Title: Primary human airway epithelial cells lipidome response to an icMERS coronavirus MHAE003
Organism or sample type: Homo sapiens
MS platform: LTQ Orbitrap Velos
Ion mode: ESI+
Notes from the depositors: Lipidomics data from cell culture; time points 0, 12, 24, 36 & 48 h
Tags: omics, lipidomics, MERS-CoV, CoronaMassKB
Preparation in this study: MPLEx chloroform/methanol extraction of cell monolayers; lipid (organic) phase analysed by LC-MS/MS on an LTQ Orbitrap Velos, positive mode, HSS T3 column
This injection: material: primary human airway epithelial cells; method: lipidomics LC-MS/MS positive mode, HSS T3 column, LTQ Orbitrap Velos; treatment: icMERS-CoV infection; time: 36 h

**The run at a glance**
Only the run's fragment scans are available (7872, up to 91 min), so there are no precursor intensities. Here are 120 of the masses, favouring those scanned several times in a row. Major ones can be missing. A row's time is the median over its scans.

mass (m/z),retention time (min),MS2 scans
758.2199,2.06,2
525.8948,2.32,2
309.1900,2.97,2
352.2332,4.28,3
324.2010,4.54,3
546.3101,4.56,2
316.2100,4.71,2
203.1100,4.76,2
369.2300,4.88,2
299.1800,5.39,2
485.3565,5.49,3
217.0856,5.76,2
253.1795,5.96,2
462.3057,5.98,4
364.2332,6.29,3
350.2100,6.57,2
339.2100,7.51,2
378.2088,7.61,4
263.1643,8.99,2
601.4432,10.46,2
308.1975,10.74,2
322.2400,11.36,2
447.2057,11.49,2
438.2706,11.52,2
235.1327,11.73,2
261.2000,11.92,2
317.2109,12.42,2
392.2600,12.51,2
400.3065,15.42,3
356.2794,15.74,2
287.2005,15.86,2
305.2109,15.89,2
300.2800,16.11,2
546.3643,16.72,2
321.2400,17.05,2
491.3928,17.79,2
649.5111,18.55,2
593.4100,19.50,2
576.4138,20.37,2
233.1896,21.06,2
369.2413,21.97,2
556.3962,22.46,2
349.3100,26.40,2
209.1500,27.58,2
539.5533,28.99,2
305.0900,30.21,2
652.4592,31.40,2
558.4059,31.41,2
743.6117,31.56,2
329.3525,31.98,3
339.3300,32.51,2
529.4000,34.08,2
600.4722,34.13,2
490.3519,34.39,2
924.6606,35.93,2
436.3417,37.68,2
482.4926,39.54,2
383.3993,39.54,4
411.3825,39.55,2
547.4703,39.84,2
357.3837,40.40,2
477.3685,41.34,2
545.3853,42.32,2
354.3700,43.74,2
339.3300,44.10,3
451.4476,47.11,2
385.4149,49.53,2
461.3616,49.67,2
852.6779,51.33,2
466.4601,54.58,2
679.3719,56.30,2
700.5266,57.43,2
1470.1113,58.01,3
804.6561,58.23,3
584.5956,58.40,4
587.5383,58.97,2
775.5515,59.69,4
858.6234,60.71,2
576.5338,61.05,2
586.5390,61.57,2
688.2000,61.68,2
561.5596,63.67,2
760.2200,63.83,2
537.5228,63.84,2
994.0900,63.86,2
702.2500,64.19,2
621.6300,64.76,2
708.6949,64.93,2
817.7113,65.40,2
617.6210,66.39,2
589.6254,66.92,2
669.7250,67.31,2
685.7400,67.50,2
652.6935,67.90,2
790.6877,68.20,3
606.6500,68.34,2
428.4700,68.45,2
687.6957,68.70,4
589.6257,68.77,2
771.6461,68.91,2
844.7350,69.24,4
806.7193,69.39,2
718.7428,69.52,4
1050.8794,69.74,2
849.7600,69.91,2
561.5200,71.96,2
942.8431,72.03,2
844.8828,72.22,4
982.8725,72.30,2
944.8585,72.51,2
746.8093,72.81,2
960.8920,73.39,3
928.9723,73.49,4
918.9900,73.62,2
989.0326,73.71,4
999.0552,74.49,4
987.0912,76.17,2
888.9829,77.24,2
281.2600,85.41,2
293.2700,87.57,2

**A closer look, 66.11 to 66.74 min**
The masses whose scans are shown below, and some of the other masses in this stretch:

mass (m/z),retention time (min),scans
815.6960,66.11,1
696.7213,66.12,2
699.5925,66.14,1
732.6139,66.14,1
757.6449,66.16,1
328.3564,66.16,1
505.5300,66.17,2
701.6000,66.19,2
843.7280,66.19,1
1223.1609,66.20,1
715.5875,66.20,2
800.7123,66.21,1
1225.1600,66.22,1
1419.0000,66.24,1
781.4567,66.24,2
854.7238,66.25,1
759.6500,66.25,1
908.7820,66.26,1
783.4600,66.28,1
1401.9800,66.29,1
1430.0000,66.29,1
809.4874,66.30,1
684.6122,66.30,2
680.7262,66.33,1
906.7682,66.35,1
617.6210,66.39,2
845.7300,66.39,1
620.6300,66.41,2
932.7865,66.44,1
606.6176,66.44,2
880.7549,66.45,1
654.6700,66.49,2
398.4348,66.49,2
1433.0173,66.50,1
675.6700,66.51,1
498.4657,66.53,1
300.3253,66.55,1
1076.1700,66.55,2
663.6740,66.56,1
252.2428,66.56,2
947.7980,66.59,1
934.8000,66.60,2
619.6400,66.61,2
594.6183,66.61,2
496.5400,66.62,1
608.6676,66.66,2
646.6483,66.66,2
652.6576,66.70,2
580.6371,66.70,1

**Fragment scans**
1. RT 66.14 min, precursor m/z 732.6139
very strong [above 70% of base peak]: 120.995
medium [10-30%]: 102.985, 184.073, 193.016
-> Ion formula probably C42H86NO6S+. Estimated probability 0.68.
Assigned peaks:
- 193.016 = C6H9O5S+
- 120.995 = C3H5O3S+
- 102.985 = C3H3O2S+
Chance of each structure for C42H82O6S [M+NH4]+:
- octadecyl 3-(3-octadecoxy-3-oxopropyl)sulfonylpropanoate, CCCCCCCCCCCCCCCCCCOC(=O)CCS(=O)(=O)CCC(=O)OCCCCCCCCCCCCCCCCCC: 24%
- other: 76%

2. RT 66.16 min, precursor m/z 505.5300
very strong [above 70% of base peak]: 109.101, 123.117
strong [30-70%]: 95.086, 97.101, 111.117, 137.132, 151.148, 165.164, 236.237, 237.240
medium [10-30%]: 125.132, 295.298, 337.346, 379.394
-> C35H69O+; most likely C35H68O as [M+H]+. No structure assigned. Estimated probability 0.87.
Assigned peaks:
- 379.394 = C26H51O+
- 337.346 = C23H45O+
- 295.298 = C20H39O+
- 165.164 = C12H21+
- 151.148 = C11H19+
- 137.132 = C10H17+
- 125.132 = C9H17+
- 123.117 = C9H15+
- 111.117 = C8H15+
- 109.101 = C8H13+
- 97.101 = C7H13+
- 95.086 = C7H11+
Chance of each structure for C35H68O [M+H]+:
- pentatriacont-26-en-2-one, CCCCCCCCC=CCCCCCCCCCCCCCCCCCCCCCCCC(C)=O: 7%
- pentatriacont-9-en-18-one, CCCCCCCCC=CCCCCCCCC(=O)CCCCCCCCCCCCCCCCC: 6%
- other: 87%

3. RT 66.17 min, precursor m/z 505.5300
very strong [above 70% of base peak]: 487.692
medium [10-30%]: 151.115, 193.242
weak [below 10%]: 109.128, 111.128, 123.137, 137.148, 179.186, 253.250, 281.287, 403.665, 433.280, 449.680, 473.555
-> The ion is C35H69O+. A better scan would help confirm this.

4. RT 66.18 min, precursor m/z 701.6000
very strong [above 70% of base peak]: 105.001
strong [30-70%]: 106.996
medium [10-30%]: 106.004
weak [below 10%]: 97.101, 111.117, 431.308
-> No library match. Formula: undetermined. Low-mass fragments fit 111.117 C8H15+, 97.101 C7H13+.

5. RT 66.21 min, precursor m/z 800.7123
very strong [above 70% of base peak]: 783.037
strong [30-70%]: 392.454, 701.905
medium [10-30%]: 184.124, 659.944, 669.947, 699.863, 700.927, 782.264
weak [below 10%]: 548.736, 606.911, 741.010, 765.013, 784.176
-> Ion formula probably C51H94NO5+. A better scan would help confirm this. Some main peaks are unassigned, so the spectrum may be mixed.

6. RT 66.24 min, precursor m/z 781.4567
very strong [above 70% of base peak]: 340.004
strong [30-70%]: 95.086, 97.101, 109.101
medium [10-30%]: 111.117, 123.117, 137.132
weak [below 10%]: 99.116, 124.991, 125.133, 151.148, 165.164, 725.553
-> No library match. Formula: undetermined. Low-mass fragments fit 151.148 C11H19+, 137.132 C10H17+, 125.133 C9H17+, 123.117 C9H15+, 111.117 C8H15+, 109.101 C8H13+, 97.101 C7H13+, 95.086 C7H11+.

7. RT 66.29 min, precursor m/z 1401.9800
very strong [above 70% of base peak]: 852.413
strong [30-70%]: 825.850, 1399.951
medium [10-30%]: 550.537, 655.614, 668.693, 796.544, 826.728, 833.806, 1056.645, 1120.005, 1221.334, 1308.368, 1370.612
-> Ion formula probably C77H143O17P2+. This ion alone may not settle the call. Some main peaks are unassigned, so the spectrum may be mixed.

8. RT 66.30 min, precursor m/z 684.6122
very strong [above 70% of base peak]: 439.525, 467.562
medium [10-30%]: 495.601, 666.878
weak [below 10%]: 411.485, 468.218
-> The ion is C41H82NO6+. A better scan would help confirm this.

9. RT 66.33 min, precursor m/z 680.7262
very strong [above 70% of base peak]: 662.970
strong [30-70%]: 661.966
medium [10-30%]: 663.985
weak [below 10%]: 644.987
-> Reads as inorganic or metal-containing ion. Estimated probability 0.80.

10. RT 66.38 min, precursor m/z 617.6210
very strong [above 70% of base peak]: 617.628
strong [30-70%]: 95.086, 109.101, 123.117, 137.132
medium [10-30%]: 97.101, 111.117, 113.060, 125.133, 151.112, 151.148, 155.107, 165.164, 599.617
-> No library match. Formula candidates: C42H81O2+ 0.66. Assuming C42H81O2+: assigned product ions: 165.164 C12H21+, 155.107 C9H15O2+, 151.148 C11H19+, 151.112 C10H15O+, 137.132 C10H17+, 125.133 C9H17+, 123.117 C9H15+, 113.060 C6H9O2+, 111.117 C8H15+, 109.101 C8H13+, 97.101 C7H13+, 95.086 C7H11+.

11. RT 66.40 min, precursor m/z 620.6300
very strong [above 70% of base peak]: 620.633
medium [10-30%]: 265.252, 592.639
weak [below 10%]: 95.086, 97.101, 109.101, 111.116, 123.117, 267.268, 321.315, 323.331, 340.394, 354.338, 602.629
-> Reads as inorganic or metal-containing ion. A better scan would help confirm this. Estimated probability 0.72.

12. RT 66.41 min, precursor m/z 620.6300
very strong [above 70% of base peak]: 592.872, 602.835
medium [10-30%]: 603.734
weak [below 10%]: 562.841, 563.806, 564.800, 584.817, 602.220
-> Reads as inorganic or metal-containing ion. A better scan would help confirm this. Estimated probability 0.72.

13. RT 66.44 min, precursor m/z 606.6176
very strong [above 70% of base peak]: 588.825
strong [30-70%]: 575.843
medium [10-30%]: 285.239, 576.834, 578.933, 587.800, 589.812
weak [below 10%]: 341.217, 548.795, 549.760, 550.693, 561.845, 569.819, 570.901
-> Ion formula probably C40H80NO2+. A better scan would help confirm this.

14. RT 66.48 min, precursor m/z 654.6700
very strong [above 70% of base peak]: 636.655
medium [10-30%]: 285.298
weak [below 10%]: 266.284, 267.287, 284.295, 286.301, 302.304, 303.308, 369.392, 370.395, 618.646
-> Reads as inorganic or metal-containing ion. A better scan would help confirm this. Estimated probability 0.78.

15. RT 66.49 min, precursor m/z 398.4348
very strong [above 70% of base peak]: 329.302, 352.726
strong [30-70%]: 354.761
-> Ion formula probably C26H56NO+.

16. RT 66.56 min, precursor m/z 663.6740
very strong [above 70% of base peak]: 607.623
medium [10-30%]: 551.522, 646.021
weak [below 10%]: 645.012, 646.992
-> Reads as inorganic or metal-containing ion. Estimated probability 0.80.

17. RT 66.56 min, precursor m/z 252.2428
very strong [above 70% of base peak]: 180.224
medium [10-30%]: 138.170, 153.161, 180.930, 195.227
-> The ion is C15H30N3+. A better scan would help confirm this. Some main peaks are unassigned, so the spectrum may be mixed.

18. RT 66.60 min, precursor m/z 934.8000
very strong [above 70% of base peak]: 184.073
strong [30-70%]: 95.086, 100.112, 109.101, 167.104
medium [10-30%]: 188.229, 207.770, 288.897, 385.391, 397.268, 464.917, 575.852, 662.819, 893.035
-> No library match. Formula: undetermined. Low-mass fragments fit 109.101 C8H13+, 100.112 C6H14N+, 95.086 C7H11+.

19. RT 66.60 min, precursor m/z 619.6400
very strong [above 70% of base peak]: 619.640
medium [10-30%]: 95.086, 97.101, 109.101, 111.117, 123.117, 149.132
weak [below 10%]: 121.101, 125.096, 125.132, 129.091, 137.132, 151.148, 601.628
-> C42H83O2+; most likely C42H82O2 as [M+H]+. No structure assigned. Estimated probability 0.86.
Assigned peaks:
- 619.640 = C42H83O2+ precursor
- 601.628 = C42H81O+ (H2O lost)
- 151.148 = C11H19+
- 149.132 = C11H17+
- 137.132 = C10H17+
- 129.091 = C7H13O2+
- 125.132 = C9H17+
- 125.096 = C8H13O+
- 123.117 = C9H15+
- 121.101 = C9H13+
- 111.117 = C8H15+
- 109.101 = C8H13+
- 97.101 = C7H13+
- 95.086 = C7H11+

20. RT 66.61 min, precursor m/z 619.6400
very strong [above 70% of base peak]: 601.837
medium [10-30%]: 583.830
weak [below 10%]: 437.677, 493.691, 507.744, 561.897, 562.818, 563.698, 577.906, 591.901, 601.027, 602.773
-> The ion is C42H83O2+. A better scan would help confirm this.

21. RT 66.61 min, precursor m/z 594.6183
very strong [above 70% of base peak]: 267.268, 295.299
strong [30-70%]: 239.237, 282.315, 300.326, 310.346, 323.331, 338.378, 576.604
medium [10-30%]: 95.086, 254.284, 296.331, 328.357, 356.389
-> C39H80NO2+; most likely C39H79NO2 as [M+H]+. No structure assigned. Estimated probability 0.88.
Assigned peaks:
- 576.604 = C39H78NO+ (H2O lost)
- 356.389 = C23H50NO+
- 338.378 = C23H48N+
- 328.357 = C21H46NO+
- 323.331 = C22H43O+
- 310.346 = C21H44N+
- 300.326 = C19H42NO+
- 296.331 = C20H42N+
- 295.299 = C20H39O+
- 282.315 = C19H40N+
- 267.268 = C18H35O+
- 254.284 = C17H36N+
- 239.237 = C16H31O+
- 95.086 = C7H11+

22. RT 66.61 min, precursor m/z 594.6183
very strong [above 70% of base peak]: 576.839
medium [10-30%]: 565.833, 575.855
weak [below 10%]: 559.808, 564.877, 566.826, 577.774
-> The ion is C39H80NO2+. A better scan would help confirm this.

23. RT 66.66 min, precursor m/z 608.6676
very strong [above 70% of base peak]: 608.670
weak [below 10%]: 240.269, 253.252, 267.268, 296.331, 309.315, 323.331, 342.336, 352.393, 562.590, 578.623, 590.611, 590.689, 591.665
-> Ion formula probably C41H86NO+. Estimated probability 0.83.
Assigned peaks:
- 608.670 = C41H86NO+ precursor
- 578.623 = C39H80NO+ (C2H6 lost)
- 352.393 = C24H50N+
- 323.331 = C22H43O+
- 309.315 = C21H41O+
- 296.331 = C20H42N+
- 267.268 = C18H35O+
- 253.252 = C17H33O+
- 240.269 = C16H34N+

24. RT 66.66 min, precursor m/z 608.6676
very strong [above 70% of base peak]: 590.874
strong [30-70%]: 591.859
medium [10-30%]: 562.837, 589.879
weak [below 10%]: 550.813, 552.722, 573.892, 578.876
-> Ion formula probably C41H86NO+. A better scan would help confirm this.

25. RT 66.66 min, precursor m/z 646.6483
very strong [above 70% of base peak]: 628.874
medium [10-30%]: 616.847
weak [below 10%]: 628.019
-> Reads as inorganic or metal-containing ion. Estimated probability 0.80.

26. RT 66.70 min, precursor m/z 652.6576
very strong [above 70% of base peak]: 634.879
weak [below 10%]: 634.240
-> The ion is C42H86NO3+. A better scan would help confirm this. Some main peaks are unassigned, so the spectrum may be mixed.

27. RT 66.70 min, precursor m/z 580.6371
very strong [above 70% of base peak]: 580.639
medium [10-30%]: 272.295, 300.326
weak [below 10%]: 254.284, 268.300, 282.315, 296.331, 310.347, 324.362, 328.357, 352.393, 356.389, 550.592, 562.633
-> C39H82NO+; most likely C39H81NO as [M+H]+. No structure assigned. Estimated probability 0.72.
Assigned peaks:
- 580.639 = C39H82NO+ precursor
- 550.592 = C37H76NO+ (C2H6 lost)
- 356.389 = C23H50NO+
- 352.393 = C24H50N+
- 328.357 = C21H46NO+
- 324.362 = C22H46N+
- 310.347 = C21H44N+
- 300.326 = C19H42NO+
- 296.331 = C20H42N+
- 282.315 = C19H40N+
- 272.295 = C17H38NO+
- 268.300 = C18H38N+
- 254.284 = C17H36N+

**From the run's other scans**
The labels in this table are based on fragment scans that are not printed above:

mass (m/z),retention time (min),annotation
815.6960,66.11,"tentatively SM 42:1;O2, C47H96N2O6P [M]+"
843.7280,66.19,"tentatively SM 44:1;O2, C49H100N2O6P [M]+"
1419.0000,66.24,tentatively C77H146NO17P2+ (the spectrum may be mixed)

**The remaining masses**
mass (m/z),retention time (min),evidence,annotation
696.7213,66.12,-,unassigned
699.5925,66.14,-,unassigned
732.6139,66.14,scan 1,tentatively C42H86NO6S+
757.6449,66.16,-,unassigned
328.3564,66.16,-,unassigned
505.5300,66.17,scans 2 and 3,probably C35H68O [M+H]+
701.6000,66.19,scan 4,unassigned
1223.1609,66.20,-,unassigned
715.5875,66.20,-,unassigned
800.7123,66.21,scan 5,tentatively C51H94NO5+ (the spectrum may be mixed)
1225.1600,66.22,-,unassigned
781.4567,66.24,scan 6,unassigned
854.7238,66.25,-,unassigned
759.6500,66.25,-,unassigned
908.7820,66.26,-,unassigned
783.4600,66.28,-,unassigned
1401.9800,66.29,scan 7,tentatively C77H143O17P2+ (the spectrum may be mixed)
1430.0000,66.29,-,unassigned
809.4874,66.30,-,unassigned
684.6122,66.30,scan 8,probably C41H82NO6+
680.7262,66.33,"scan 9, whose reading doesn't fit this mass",unassigned
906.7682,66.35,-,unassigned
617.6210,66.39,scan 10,unassigned
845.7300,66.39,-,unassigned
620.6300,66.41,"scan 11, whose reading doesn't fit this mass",unassigned
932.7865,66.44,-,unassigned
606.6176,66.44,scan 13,tentatively C40H80NO2+
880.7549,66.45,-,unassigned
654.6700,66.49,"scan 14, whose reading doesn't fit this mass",unassigned
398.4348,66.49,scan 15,tentatively C26H56NO+
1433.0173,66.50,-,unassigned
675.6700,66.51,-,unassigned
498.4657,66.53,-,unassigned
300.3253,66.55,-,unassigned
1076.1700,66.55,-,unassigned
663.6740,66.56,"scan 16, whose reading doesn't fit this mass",unassigned
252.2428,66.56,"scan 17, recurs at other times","probably C15H30N3+ (the spectrum may be mixed) (perhaps background, or a peak's tail)"
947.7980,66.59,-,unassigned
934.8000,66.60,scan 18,unassigned
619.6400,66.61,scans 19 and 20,probably C42H82O2 [M+H]+
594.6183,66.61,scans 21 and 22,probably C39H79NO2 [M+H]+
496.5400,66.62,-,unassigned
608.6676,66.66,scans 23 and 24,tentatively C41H86NO+
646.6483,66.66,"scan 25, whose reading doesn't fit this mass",unassigned
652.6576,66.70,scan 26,probably C42H86NO3+ (the spectrum may be mixed)
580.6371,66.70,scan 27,probably C39H81NO [M+H]+